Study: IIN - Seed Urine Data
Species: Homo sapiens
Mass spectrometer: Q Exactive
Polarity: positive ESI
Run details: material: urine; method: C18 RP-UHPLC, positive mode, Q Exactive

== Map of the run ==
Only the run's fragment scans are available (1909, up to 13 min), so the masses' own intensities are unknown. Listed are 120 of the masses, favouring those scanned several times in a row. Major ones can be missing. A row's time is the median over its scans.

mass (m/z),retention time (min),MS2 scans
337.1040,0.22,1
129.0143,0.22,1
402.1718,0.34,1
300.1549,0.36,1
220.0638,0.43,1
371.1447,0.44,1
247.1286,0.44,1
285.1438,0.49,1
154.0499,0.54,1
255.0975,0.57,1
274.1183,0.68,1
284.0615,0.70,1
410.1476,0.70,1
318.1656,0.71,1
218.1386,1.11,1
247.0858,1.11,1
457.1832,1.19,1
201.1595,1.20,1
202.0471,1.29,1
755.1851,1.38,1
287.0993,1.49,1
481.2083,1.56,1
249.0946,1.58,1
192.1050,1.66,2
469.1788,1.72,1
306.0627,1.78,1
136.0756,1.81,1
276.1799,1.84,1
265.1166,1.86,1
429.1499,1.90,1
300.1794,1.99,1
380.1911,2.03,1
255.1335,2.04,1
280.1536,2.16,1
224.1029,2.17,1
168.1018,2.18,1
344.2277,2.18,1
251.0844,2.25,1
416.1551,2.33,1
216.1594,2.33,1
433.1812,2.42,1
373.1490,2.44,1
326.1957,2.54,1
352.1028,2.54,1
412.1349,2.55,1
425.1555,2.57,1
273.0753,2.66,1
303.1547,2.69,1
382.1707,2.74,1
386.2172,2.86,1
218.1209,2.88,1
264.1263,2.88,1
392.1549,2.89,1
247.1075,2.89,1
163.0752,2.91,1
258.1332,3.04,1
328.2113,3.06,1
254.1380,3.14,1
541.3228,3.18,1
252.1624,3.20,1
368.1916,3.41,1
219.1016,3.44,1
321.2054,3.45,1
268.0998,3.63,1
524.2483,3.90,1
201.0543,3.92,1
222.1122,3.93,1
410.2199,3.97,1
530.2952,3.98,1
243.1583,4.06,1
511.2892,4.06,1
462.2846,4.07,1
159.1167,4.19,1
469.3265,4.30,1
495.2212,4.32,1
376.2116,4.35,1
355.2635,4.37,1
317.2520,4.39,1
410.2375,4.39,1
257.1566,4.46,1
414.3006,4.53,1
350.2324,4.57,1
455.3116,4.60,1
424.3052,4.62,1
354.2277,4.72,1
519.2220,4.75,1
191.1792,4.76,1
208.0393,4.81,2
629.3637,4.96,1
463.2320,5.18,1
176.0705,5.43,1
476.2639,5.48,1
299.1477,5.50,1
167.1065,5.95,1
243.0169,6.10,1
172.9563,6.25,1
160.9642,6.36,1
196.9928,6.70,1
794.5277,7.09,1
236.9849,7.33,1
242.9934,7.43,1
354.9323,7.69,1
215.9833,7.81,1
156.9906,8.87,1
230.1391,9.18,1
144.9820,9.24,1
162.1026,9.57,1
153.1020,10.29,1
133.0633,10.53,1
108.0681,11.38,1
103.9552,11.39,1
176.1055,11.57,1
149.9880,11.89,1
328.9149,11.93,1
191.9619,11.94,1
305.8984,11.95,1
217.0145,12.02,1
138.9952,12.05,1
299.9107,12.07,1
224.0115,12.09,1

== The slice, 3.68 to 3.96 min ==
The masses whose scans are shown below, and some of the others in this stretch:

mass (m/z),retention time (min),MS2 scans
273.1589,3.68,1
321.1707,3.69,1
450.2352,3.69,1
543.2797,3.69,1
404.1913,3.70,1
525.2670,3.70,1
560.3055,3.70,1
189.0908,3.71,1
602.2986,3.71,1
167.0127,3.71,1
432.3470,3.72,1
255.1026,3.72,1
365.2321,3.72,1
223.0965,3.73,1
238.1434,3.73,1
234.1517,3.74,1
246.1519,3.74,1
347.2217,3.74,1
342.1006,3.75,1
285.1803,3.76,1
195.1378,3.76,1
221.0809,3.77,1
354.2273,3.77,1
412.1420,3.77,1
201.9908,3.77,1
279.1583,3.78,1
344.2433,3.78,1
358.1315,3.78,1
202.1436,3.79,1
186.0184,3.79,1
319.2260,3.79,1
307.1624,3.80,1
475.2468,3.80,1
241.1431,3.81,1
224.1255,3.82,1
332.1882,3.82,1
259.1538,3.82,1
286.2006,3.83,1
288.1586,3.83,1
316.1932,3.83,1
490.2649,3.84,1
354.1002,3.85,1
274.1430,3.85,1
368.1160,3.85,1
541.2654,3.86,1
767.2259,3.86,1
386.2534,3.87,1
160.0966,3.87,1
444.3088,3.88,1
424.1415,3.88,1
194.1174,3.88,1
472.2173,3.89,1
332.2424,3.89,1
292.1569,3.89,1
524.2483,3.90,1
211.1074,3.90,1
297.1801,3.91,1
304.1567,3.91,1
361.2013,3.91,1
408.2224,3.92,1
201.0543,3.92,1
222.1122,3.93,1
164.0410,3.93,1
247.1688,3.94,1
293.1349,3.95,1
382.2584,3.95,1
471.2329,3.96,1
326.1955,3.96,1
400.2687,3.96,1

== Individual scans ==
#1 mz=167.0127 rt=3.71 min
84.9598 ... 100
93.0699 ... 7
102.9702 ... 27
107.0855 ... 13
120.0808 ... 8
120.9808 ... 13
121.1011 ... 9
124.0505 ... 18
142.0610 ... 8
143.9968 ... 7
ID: Likely inorganic or metal-containing ion. A better scan would help confirm this.

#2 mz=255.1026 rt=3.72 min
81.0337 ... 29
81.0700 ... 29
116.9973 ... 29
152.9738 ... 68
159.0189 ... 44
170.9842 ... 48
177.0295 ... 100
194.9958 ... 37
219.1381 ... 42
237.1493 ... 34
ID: Ion formula probably C16H15O3+. This spectrum alone may not be enough to confirm it. Some main peaks are unassigned, so the spectrum may be mixed.

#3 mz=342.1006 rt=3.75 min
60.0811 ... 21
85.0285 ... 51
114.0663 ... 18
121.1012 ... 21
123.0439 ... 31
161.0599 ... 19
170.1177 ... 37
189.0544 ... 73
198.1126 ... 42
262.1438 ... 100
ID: Likely formula C15H19NO6S ([M+H]+, ion C15H20NO6S+). Class: Organic sulfuric acids and derivatives.
Peak assignments: m/z 60.0811 C3H10N+; m/z 85.0285 C4H5O2+; m/z 121.1012 C9H13+; m/z 123.0439 C7H7O2+; m/z 161.0599 C10H9O2+; m/z 170.1177 C9H16NO2+; m/z 189.0544 C11H9O3+; m/z 198.1126 C10H16NO3+; m/z 262.1438 C15H20NO3+ (SO3 lost)

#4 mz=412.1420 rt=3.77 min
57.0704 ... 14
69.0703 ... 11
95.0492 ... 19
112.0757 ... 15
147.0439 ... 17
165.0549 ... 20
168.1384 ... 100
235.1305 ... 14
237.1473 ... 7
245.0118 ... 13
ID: Low-mass fragments fit 168.1384 C10H18NO+, 112.0757 C6H10NO+, 95.0492 C6H7O+, 69.0703 C5H9+, 57.0704 C4H9+. Ranked ion formulas (unconfirmed): C22H23ClN3O3+ 0.10.

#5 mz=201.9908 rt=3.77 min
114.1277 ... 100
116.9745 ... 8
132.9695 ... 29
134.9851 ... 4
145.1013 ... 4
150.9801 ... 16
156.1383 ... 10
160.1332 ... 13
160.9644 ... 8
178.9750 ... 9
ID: Likely inorganic or metal-containing ion.

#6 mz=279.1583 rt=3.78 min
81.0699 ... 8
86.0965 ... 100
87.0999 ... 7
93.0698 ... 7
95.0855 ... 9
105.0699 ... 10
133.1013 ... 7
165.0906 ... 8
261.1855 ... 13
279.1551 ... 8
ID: Low-mass fragments fit 133.1013 C10H13+, 105.0699 C8H9+, 95.0855 C7H11+, 93.0698 C7H9+, 86.0965 C5H12N+, 81.0699 C6H9+. Commonly read as 86.0965 (leucine or isoleucine immonium), though other structures fit. Ranked ion formulas (unconfirmed): C10H24N4O3P+ 0.23.

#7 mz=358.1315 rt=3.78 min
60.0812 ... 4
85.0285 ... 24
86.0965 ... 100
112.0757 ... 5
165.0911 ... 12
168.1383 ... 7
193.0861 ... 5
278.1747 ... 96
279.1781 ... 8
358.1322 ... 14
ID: Tentatively Desmethyltetrahydropiperine sulfate, O=C(CCCCc1ccc(O)c(OS(=O)(=O)O)c1)N1CCCCC1 or a related isomer (C16H23NO6S, [M+H]+).
Peak assignments: m/z 85.0285 C4H5O2+; m/z 86.0965 C5H12N+; m/z 112.0757 C6H10NO+; m/z 165.0911 C10H13O2+; m/z 168.1383 C10H18NO+; m/z 193.0861 C11H13O3+; m/z 278.1747 C16H24NO3+ (SO3 lost); m/z 358.1322 C16H24NO6S+ (precursor)
Structure candidates for C16H23NO6S [M+H]+, most likely first: Desmethyltetrahydropiperine sulfate, O=C(CCCCc1ccc(O)c(OS(=O)(=O)O)c1)N1CCCCC1: 0.42; O=C(CCCCc1ccc(OS(=O)(=O)O)c(O)c1)N1CCCCC1 (in silico): 0.04; none of these: 0.54

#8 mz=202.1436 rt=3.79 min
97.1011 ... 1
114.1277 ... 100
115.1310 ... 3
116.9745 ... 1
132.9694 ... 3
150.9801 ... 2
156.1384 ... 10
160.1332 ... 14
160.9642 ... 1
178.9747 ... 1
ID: [M+H]+ of C10H19NO3, probably N-Acetylaminooctanoic acid, CCCCCCC(NC(C)=O)C(=O)O. Class: Carboxylic acids and derivatives.
Peak assignments: m/z 114.1277 C7H16N+ (C3H4O3 lost); m/z 156.1384 C9H18NO+ (CH2O2 lost); m/z 160.1332 C8H18NO2+ (C2H2O lost)
Structure candidates for C10H19NO3 [M+H]+, most likely first: N-Acetylaminooctanoic acid, CCCCCCC(NC(C)=O)C(=O)O: 0.73; none of these: 0.27

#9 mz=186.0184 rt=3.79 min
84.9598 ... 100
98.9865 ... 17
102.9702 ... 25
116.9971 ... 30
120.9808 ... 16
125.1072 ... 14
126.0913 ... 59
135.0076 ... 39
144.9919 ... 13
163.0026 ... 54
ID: Ion formula probably C5H9NNaO3S+. This ion alone may not settle the call.

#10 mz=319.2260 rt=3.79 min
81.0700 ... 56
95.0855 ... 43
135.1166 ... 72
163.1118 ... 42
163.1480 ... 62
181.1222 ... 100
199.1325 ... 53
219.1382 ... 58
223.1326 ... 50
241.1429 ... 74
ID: Ion formula C20H31O3+; adduct and structure open.
Peak assignments: m/z 81.0700 C6H9+; m/z 95.0855 C7H11+; m/z 135.1166 C10H15+; m/z 163.1118 C11H15O+; m/z 163.1480 C12H19+; m/z 181.1222 C11H17O2+; m/z 199.1325 C11H19O3+; m/z 219.1382 C14H19O2+; m/z 223.1326 C13H19O3+ (C7H12 lost)

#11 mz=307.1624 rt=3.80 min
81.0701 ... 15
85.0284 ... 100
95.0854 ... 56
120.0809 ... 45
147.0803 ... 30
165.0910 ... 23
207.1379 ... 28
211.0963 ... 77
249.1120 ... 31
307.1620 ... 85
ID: Likely formula C14H24N2O4 ([M+Na]+, ion C14H24N2NaO4+). Class: Carboxylic acids and derivatives. A better scan would help confirm this.
Peak assignments: m/z 81.0701 C6H9+; m/z 85.0284 C4H5O2+; m/z 95.0854 C7H11+; m/z 120.0809 C8H10N+; m/z 147.0803 C10H11O+; m/z 165.0910 C10H13O2+; m/z 207.1379 C13H19O2+; m/z 211.0963 C11H15O4+ (C3H9N2Na lost); m/z 307.1620 C14H24N2NaO4+ (precursor)

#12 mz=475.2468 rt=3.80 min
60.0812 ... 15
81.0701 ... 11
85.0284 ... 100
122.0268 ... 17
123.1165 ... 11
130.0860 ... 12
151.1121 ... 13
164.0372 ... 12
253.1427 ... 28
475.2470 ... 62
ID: Likely formula C22H38N2O7S ([M+H]+, ion C22H39N2O7S+).
Peak assignments: m/z 60.0812 C3H10N+; m/z 81.0701 C6H9+; m/z 85.0284 C4H5O2+; m/z 122.0268 C3H8NO2S+; m/z 123.1165 C9H15+; m/z 130.0860 C6H12NO2+; m/z 151.1121 C10H15O+; m/z 164.0372 C5H10NO3S+; m/z 253.1427 C14H21O4+; m/z 475.2470 C22H39N2O7S+ (precursor)
Structure candidates for C22H38N2O7S [M+H]+, most likely first: CCCCCC=CC(CC(=O)OC(CC(=O)[O-])C[N+](C)(C)C)SCC(NC(C)=O)C(=O)O (in silico): 0.15; none of these: 0.85

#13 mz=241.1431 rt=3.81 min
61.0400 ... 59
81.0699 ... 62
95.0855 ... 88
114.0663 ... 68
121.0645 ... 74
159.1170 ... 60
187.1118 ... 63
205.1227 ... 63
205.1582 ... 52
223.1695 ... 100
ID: Likely formula C13H20O4 ([M+H]+, ion C13H21O4+).
Peak assignments: m/z 81.0699 C6H9+; m/z 95.0855 C7H11+; m/z 121.0645 C8H9O+; m/z 159.1170 C12H15+; m/z 187.1118 C13H15O+ (3 H2O lost); m/z 205.1227 C13H17O2+ (2 H2O lost)

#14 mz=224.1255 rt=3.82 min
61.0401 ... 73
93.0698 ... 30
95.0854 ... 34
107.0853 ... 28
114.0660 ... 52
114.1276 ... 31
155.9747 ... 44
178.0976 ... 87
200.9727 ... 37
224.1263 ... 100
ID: Comes out with scan 8, and together they fit one molecule, C10H19NO3, as [M+H]+ there and [M+Na]+ here. The ion is then C10H19NNaO3+.

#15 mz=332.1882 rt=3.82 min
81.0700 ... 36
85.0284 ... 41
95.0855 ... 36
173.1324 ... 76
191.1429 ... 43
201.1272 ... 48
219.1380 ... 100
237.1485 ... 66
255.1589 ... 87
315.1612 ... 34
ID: Ion formula C16H30NO4S+; adduct and structure open.
Peak assignments: m/z 81.0700 C6H9+; m/z 85.0284 C4H5O2+; m/z 95.0855 C7H11+; m/z 173.1324 C13H17+; m/z 191.1429 C13H19O+; m/z 201.1272 C14H17O+; m/z 219.1380 C14H19O2+; m/z 237.1485 C14H21O3+; m/z 255.1589 C14H23O4+ (C2H7NS lost); m/z 315.1612 C16H27O4S+ (NH3 lost)

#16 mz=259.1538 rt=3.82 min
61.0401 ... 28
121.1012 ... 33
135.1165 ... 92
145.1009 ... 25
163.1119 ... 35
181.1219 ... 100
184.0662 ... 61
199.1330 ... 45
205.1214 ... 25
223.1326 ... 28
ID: Likely formula C13H22O5 ([M+H]+, ion C13H23O5+).
Peak assignments: m/z 121.1012 C9H13+; m/z 135.1165 C10H15+; m/z 145.1009 C11H13+; m/z 163.1119 C11H15O+; m/z 181.1219 C11H17O2+ (C2H6O3 lost); m/z 199.1330 C11H19O3+ (C2H4O2 lost); m/z 205.1214 C13H17O2+ (3 H2O lost); m/z 223.1326 C13H19O3+ (2 H2O lost)
Structure candidates for C13H22O5 [M+H]+, most likely first: 7-[(2R,5R)-5-(carboxymethyl)oxolan-2-yl]heptanoic acid, O=C(O)CCCCCCC1CCC(CC(=O)O)O1: 0.38; none of these: 0.62

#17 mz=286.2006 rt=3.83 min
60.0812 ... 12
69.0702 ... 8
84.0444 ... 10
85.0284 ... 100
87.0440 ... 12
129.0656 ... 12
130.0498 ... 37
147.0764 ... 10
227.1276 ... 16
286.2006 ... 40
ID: Lipid: CAR 8:1 (C15H27NO4, [M+H]+).
Peak assignments: m/z 60.0812 C3H10N+; m/z 69.0702 C5H9+; m/z 84.0444 C4H6NO+; m/z 85.0284 C4H5O2+; m/z 87.0440 C4H7O2+; m/z 130.0498 C5H8NO3+; m/z 227.1276 C12H19O4+ (C3H9N lost); m/z 286.2006 C15H28NO4+ (precursor)

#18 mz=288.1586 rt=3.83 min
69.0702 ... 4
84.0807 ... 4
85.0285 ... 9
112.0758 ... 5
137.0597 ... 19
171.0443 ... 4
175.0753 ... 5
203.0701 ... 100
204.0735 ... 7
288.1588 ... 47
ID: Ion formula C17H22NO3+; adduct and structure open. Class: Phenols.
Peak assignments: m/z 69.0702 C5H9+; m/z 84.0807 C5H10N+; m/z 85.0285 C4H5O2+; m/z 112.0758 C6H10NO+; m/z 137.0597 C8H9O2+; m/z 175.0753 C11H11O2+; m/z 203.0701 C12H11O3+ (C5H11N lost); m/z 288.1588 C17H22NO3+ (precursor)

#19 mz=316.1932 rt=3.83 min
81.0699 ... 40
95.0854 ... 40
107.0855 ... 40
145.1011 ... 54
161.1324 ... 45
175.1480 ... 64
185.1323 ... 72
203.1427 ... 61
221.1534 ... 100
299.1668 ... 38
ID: Ion formula probably C16H30NO3S+.
Peak assignments: m/z 81.0699 C6H9+; m/z 95.0854 C7H11+; m/z 107.0855 C8H11+; m/z 145.1011 C11H13+; m/z 161.1324 C12H17+; m/z 175.1480 C13H19+; m/z 185.1323 C14H17+; m/z 203.1427 C14H19O+; m/z 221.1534 C14H21O2+; m/z 299.1668 C16H27O3S+ (NH3 lost)

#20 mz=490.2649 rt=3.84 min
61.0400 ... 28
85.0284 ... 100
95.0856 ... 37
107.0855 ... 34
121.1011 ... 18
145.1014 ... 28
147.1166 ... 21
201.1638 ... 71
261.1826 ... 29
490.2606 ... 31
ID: Ion formula probably C23H40NO10+. A better scan would help confirm this.
Peak assignments: m/z 85.0284 C4H5O2+; m/z 95.0856 C7H11+; m/z 107.0855 C8H11+; m/z 121.1011 C9H13+; m/z 145.1014 C11H13+; m/z 147.1166 C11H15+; m/z 201.1638 C15H21+; m/z 490.2606 C23H40NO10+ (precursor)

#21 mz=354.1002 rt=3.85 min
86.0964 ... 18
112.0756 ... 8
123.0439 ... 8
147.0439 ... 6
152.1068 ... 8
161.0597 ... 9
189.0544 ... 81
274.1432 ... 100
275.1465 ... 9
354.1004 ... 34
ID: Likely formula C16H19NO6S ([M+H]+, ion C16H20NO6S+).
Peak assignments: m/z 86.0964 C5H12N+; m/z 112.0756 C6H10NO+; m/z 123.0439 C7H7O2+; m/z 147.0439 C9H7O2+; m/z 152.1068 C9H14NO+; m/z 161.0597 C10H9O2+; m/z 189.0544 C11H9O3+; m/z 274.1432 C16H20NO3+ (SO3 lost); m/z 354.1004 C16H20NO6S+ (precursor)
Structure candidates for C16H19NO6S [M+H]+, most likely first: O=C(C=CC=Cc1ccc(O)c(OS(=O)(=O)O)c1)N1CCCCC1 (in silico): 0.08; O=C(C=CC=Cc1ccc(OS(=O)(=O)O)c(O)c1)N1CCCCC1 (in silico): 0.07; none of these: 0.85

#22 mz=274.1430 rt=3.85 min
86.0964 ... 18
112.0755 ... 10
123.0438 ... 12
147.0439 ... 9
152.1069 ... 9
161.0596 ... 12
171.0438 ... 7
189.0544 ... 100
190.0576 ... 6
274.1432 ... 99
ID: Ion formula C16H20NO3+; adduct and structure open. Class: Piperidines.
Peak assignments: m/z 86.0964 C5H12N+; m/z 112.0755 C6H10NO+; m/z 123.0438 C7H7O2+; m/z 147.0439 C9H7O2+; m/z 152.1069 C9H14NO+; m/z 161.0596 C10H9O2+; m/z 171.0438 C11H7O2+; m/z 189.0544 C11H9O3+ (C5H11N lost); m/z 274.1432 C16H20NO3+ (precursor)

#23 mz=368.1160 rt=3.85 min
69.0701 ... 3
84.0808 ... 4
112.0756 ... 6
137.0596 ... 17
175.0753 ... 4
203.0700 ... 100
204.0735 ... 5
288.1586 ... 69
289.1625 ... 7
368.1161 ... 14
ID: Likely formula C17H21NO6S ([M+H]+, ion C17H22NO6S+).
Peak assignments: m/z 112.0756 C6H10NO+; m/z 137.0596 C8H9O2+; m/z 175.0753 C11H11O2+; m/z 203.0700 C12H11O3+; m/z 288.1586 C17H22NO3+ (SO3 lost); m/z 368.1161 C17H22NO6S+ (precursor)
Structure candidates for C17H21NO6S [M+H]+, most likely first: COc1cc(C=CC=CC(=O)N2CCCCC2)ccc1OS(=O)(=O)O (in silico): 0.21; none of these: 0.79

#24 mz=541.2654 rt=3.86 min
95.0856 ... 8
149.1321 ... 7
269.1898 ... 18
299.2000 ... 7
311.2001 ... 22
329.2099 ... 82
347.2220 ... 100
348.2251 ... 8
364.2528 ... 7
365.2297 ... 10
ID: Low-mass fragments fit 149.1321 C11H17+, 95.0856 C7H11+.

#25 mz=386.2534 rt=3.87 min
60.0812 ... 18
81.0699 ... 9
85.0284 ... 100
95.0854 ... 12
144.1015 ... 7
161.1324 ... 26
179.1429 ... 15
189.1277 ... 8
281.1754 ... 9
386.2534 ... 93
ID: Fragments are those of a acylcarnitine. Mass fits CAR 13:2;O2, C20H35NO6, as [M+H]+. The places of the oxygens and of any double bond are not determined.
Peak assignments: m/z 60.0812 C3H10N+; m/z 81.0699 C6H9+; m/z 85.0284 C4H5O2+; m/z 95.0854 C7H11+; m/z 144.1015 C7H14NO2+; m/z 161.1324 C12H17+; m/z 179.1429 C12H19O+; m/z 189.1277 C13H17O+; m/z 281.1754 C16H25O4+; m/z 386.2534 C20H36NO6+ (precursor)

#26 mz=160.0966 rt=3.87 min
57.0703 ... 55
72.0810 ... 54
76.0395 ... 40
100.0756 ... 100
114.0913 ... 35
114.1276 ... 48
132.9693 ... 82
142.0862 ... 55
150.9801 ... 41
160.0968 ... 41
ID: Likely formula C7H13NO3 ([M+H]+, ion C7H14NO3+).
Peak assignments: m/z 57.0703 C4H9+; m/z 72.0810 C4H10N+ (C3H4O3 lost); m/z 76.0395 C2H6NO2+ (C5H8O lost); m/z 100.0756 C5H10NO+ (C2H4O2 lost); m/z 114.0913 C6H12NO+ (CH2O2 lost); m/z 142.0862 C7H12NO2+ (H2O lost); m/z 160.0968 C7H14NO3+ (precursor)
Structure candidates for C7H13NO3 [M+H]+, most likely first: Gly-C5:0, CCCCC(=O)NCC(=O)O: 0.07; Isovalerylglycine, CC(C)CC(=O)NCC(=O)O: 0.04; 2-methylbutyrylglycine, CCC(C)C(=O)NCC(=O)O: 0.03; none of these: 0.86

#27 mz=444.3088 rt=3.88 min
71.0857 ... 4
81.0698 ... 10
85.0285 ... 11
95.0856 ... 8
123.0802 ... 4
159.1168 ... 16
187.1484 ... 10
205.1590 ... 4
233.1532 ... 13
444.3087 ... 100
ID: Low-mass fragments fit 159.1168 C12H15+, 123.0802 C8H11O+, 95.0856 C7H11+, 85.0285 C4H5O2+, 81.0698 C6H9+, 71.0857 C5H11+. Ranked ion formulas (unconfirmed): C27H42NO4+ 0.41.

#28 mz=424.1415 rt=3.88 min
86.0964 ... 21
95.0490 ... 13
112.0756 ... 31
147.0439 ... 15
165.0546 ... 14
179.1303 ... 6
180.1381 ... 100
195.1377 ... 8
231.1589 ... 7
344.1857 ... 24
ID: Losses from the precursor: SO3 to 344.1857. Ranked ion formulas (unconfirmed): C20H26NO7S+ 0.80. Under C20H26NO7S+: assigned product ions: 344.1857 C20H26NO4+, 195.1377 C12H19O2+, 180.1381 C11H18NO+, 165.0546 C9H9O3+, 147.0439 C9H7O2+, 95.0490 C6H7O+.

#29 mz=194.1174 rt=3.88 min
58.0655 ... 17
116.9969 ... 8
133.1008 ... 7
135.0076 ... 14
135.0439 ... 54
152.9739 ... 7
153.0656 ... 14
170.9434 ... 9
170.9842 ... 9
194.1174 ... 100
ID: Ion formula C11H16NO2+; adduct and structure open.
Peak assignments: m/z 58.0655 C3H8N+; m/z 133.1008 C10H13+ (CH3NO2 lost); m/z 135.0439 C8H7O2+ (C3H9N lost); m/z 194.1174 C11H16NO2+ (precursor)

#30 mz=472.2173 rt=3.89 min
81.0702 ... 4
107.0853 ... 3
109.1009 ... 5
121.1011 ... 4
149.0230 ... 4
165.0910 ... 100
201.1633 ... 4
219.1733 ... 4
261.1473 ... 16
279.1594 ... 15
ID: Likely alpha-CEHC glucuronide, Cc1c(C)c2c(c(C)c1OC1OC(C(=O)O)C(O)C(O)C1O)CCC(C)(CCC(=O)O)O2 or a close isomer (C22H30O10, [M+NH4]+). Class: Organooxygen compounds.
Peak assignments: m/z 81.0702 C6H9+; m/z 109.1009 C8H13+; m/z 165.0910 C10H13O2+; m/z 261.1473 C16H21O3+; m/z 279.1594 C16H23O4+
Structure candidates for C22H30O10 [M+NH4]+, most likely first: alpha-CEHC glucuronide, Cc1c(C)c2c(c(C)c1OC1OC(C(=O)O)C(O)C(O)C1O)CCC(C)(CCC(=O)O)O2: 0.35; none of these: 0.65

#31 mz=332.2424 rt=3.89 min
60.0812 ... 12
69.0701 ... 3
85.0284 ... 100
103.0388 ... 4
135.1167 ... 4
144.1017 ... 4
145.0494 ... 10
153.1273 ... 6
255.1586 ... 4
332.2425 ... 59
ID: Fragments are those of a acylcarnitine. Mass fits CAR 10:0;O, C17H33NO5, as [M+H]+. The places of the oxygens and of any double bond are not determined.
Peak assignments: m/z 60.0812 C3H10N+; m/z 85.0284 C4H5O2+; m/z 103.0388 C4H7O3+; m/z 135.1167 C10H15+; m/z 145.0494 C6H9O4+; m/z 153.1273 C10H17O+; m/z 332.2425 C17H34NO5+ (precursor)

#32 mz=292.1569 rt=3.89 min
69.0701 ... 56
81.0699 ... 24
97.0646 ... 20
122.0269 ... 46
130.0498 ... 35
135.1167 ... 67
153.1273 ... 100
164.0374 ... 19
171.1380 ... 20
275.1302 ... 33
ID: Likely formula C13H25NO4S ([M+H]+, ion C13H26NO4S+). Class: Carboxylic acids and derivatives.
Peak assignments: m/z 69.0701 C5H9+; m/z 81.0699 C6H9+; m/z 97.0646 C6H9O+; m/z 122.0269 C3H8NO2S+; m/z 130.0498 C5H8NO3+; m/z 135.1167 C10H15+; m/z 153.1273 C10H17O+; m/z 164.0374 C5H10NO3S+; m/z 171.1380 C10H19O2+; m/z 275.1302 C13H23O4S+ (NH3 lost)
Structure candidates for C13H25NO4S [M+H]+, most likely first: CCCCCCCC(CC(=O)O)SCC(N)C(=O)O (in silico): 0.17; none of these: 0.83

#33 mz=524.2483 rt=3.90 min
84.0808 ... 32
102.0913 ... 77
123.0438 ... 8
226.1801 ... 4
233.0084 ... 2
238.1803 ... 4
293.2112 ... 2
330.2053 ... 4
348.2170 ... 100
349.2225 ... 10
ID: Likely formula C26H37NO10 ([M+H]+, ion C26H38NO10+).
Peak assignments: m/z 84.0808 C5H10N+; m/z 102.0913 C5H12NO+; m/z 123.0438 C7H7O2+; m/z 238.1803 C14H24NO2+; m/z 348.2170 C20H30NO4+

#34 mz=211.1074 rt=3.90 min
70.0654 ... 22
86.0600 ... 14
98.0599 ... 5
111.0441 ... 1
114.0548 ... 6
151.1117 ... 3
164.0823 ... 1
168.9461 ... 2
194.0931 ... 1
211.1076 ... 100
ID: Tentatively Cyclic-Pro-hyp, O=C1C2CC(O)CN2C(=O)C2CCCN12 or a related isomer (C10H14N2O3, [M+H]+). Class: Carboxylic acids and derivatives.
Peak assignments: m/z 70.0654 C4H8N+; m/z 86.0600 C4H8NO+; m/z 98.0599 C5H8NO+; m/z 111.0441 C6H7O2+; m/z 114.0548 C5H8NO2+ (C5H7NO lost); m/z 211.1076 C10H15N2O3+ (precursor)

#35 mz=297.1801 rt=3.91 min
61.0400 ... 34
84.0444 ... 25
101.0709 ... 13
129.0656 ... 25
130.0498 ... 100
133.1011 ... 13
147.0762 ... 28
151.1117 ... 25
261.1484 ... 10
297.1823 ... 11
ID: Likely formula C15H24N2O4 ([M+H]+, ion C15H25N2O4+). Class: Carboxylic acids and derivatives.
Peak assignments: m/z 84.0444 C4H6NO+; m/z 101.0709 C4H9N2O+; m/z 129.0656 C5H9N2O2+; m/z 130.0498 C5H8NO3+; m/z 133.1011 C10H13+; m/z 147.0762 C5H11N2O3+; m/z 151.1117 C10H15O+; m/z 297.1823 C15H25N2O4+ (precursor)

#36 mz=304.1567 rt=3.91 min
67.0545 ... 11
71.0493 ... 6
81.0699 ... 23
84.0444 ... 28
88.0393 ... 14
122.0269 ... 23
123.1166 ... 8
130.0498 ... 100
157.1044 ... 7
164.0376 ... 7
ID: Level 4: C14H25NO4S | [M+H]+.
Peak assignments: m/z 67.0545 C5H7+; m/z 71.0493 C4H7O+; m/z 81.0699 C6H9+; m/z 84.0444 C4H6NO+; m/z 88.0393 C3H6NO2+; m/z 122.0269 C3H8NO2S+; m/z 123.1166 C9H15+; m/z 130.0498 C5H8NO3+; m/z 157.1044 C9H17S+; m/z 164.0376 C5H10NO3S+

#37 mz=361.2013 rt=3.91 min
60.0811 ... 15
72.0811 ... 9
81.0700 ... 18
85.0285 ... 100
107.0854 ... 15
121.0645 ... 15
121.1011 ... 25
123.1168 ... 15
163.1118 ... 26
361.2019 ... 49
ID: Ion formula probably C21H29O5+. This spectrum alone may not be enough to confirm it.
Peak assignments: m/z 81.0700 C6H9+; m/z 85.0285 C4H5O2+; m/z 107.0854 C8H11+; m/z 121.0645 C8H9O+; m/z 121.1011 C9H13+; m/z 123.1168 C9H15+; m/z 163.1118 C11H15O+; m/z 361.2019 C21H29O5+ (precursor)
Structure candidates for C21H28O5 [M+H]+, most likely first: Cortisone, CC12CCC(=O)C=C1CCC1C2C(=O)CC2(C)C1CCC2(O)C(=O)CO: 0.17; aldosterone hemiacetal, CC12CCC(=O)C=C1CCC1C2C2CC3(C(O)O2)C(C(=O)CO)CCC13: 0.04; CC12CCC(=O)C=C1CCC1C2C(O)CC2(C)C1CC1OC12C(=O)CO: 0.03; none of these: 0.76

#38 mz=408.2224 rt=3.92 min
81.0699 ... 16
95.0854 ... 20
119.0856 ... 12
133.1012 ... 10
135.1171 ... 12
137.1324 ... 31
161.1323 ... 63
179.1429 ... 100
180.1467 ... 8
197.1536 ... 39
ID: Likely formula C18H30O9 ([M+NH4]+, ion C18H34NO9+).
Peak assignments: m/z 81.0699 C6H9+; m/z 95.0854 C7H11+; m/z 119.0856 C9H11+; m/z 133.1012 C10H13+; m/z 135.1171 C10H15+; m/z 137.1324 C10H17+; m/z 161.1323 C12H17+; m/z 179.1429 C12H19O+; m/z 197.1536 C12H21O2+

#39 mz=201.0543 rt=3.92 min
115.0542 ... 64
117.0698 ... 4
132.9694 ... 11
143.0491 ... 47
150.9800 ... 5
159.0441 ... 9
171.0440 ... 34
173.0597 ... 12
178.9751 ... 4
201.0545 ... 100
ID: Ion formula C12H9O3+; adduct and structure open.
Peak assignments: m/z 115.0542 C9H7+ (C3H2O3 lost); m/z 117.0698 C9H9+ (C3O3 lost); m/z 143.0491 C10H7O+ (C2H2O2 lost); m/z 159.0441 C10H7O2+ (C2H2O lost); m/z 171.0440 C11H7O2+ (CH2O lost); m/z 173.0597 C11H9O2+ (CO lost); m/z 201.0545 C12H9O3+ (precursor)

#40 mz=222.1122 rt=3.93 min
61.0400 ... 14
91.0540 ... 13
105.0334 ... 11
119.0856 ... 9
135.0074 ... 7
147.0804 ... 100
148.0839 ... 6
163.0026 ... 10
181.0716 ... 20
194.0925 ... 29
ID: Ion formula C12H16NO3+; adduct and structure open.
Peak assignments: m/z 91.0540 C7H7+; m/z 105.0334 C7H5O+; m/z 119.0856 C9H11+; m/z 147.0804 C10H11O+ (C2H5NO2 lost)

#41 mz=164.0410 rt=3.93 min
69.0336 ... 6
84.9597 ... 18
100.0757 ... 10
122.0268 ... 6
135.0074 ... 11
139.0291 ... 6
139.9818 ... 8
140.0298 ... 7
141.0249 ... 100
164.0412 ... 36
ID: No confident match or formula.

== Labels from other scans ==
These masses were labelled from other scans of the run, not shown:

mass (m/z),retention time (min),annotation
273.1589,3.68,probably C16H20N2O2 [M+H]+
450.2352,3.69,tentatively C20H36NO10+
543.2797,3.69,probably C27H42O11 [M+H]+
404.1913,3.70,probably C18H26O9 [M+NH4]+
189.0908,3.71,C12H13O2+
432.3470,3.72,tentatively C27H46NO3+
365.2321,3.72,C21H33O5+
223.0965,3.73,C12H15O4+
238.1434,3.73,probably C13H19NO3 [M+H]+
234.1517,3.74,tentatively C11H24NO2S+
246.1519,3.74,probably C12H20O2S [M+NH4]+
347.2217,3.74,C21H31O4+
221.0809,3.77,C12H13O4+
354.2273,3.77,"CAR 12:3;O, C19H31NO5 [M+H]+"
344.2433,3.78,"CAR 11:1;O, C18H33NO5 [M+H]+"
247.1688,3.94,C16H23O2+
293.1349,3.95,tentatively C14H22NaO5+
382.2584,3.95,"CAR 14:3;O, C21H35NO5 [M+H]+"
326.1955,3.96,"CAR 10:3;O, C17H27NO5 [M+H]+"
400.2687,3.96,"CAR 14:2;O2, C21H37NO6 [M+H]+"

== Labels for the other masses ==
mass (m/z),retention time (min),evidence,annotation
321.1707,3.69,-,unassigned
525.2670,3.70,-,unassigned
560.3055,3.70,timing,probably [M+NH4]+ of the molecule that gives 543.2797 (C27H42O11)
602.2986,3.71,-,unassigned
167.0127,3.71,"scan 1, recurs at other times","probably an inorganic or metal-containing ion (perhaps background, or a peak's tail)"
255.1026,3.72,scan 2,tentatively C16H15O3+ (the spectrum may be mixed)
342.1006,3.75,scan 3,probably C15H19NO6S [M+H]+
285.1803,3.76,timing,probably [M+H]+ of the molecule that gives 307.1624 (C14H24N2O4)
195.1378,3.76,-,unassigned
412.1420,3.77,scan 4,unassigned
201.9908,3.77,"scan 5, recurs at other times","probably an inorganic or metal-containing ion (perhaps background, or a peak's tail)"
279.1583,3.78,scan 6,unassigned
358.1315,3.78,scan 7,"tentatively Desmethyltetrahydropiperine sulfate or an isomer, C16H23NO6S [M+H]+"
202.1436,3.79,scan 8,"likely N-Acetylaminooctanoic acid, C10H19NO3 [M+H]+"
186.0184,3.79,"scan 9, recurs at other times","tentatively C5H9NNaO3S+ (perhaps background, or a peak's tail)"
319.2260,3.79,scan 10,C20H31O3+
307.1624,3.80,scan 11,probably C14H24N2O4 [M+Na]+
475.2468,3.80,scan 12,probably C22H38N2O7S [M+H]+
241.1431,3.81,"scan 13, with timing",probably [M+H-H2O]+ of the molecule that gives 259.1538 (C13H22O5)
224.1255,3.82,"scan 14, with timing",probably [M+Na]+ of the molecule that gives 202.1436 (likely N-Acetylaminooctanoic acid)
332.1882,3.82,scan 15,C16H30NO4S+
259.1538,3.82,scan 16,probably C13H22O5 [M+H]+
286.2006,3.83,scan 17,"CAR 8:1, C15H27NO4 [M+H]+"
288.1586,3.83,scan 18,C17H22NO3+
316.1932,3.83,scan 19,tentatively C16H30NO3S+
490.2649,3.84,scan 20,tentatively C23H40NO10+
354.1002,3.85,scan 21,probably C16H19NO6S [M+H]+
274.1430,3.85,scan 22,C16H20NO3+
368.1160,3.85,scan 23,probably C17H21NO6S [M+H]+
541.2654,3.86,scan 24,unassigned
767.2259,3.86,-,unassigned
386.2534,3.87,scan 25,"CAR 13:2;O2, C20H35NO6 [M+H]+"
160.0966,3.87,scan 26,probably C7H13NO3 [M+H]+
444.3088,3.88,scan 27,unassigned
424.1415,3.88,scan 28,unassigned
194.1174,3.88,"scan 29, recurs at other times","C11H16NO2+ (perhaps background, or a peak's tail)"
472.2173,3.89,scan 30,"likely alpha-CEHC glucuronide or an isomer, C22H30O10 [M+NH4]+"
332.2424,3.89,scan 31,"CAR 10:0;O, C17H33NO5 [M+H]+"
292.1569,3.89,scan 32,probably C13H25NO4S [M+H]+
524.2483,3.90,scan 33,probably C26H37NO10 [M+H]+
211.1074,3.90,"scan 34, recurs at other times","tentatively Cyclic-Pro-hyp or an isomer, C10H14N2O3 [M+H]+ (perhaps background, or a peak's tail)"
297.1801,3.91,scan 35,probably C15H24N2O4 [M+H]+
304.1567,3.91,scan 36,probably C14H25NO4S [M+H]+
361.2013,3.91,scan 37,tentatively C21H29O5+
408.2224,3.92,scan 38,probably C18H30O9 [M+NH4]+
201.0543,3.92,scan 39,C12H9O3+
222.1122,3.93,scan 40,C12H16NO3+
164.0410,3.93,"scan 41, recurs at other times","unassigned (perhaps background, or a peak's tail)"
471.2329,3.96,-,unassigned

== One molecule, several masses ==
- At 3.69 min, 2 masses probably come from one molecule, C27H42O11: 543.2797 [M+H]+ and 560.3055 [M+NH4]+.
- At 3.79 min, 2 masses probably come from one molecule, likely N-Acetylaminooctanoic acid (C10H19NO3): 202.1436 [M+H]+ and 224.1255 [M+Na]+.
- At 3.80 min, 2 masses probably come from one molecule, C14H24N2O4: 307.1624 [M+Na]+ and 285.1803 [M+H]+.
- At 3.82 min, 2 masses probably come from one molecule, C13H22O5: 259.1538 [M+H]+ and 241.1431 [M+H-H2O]+.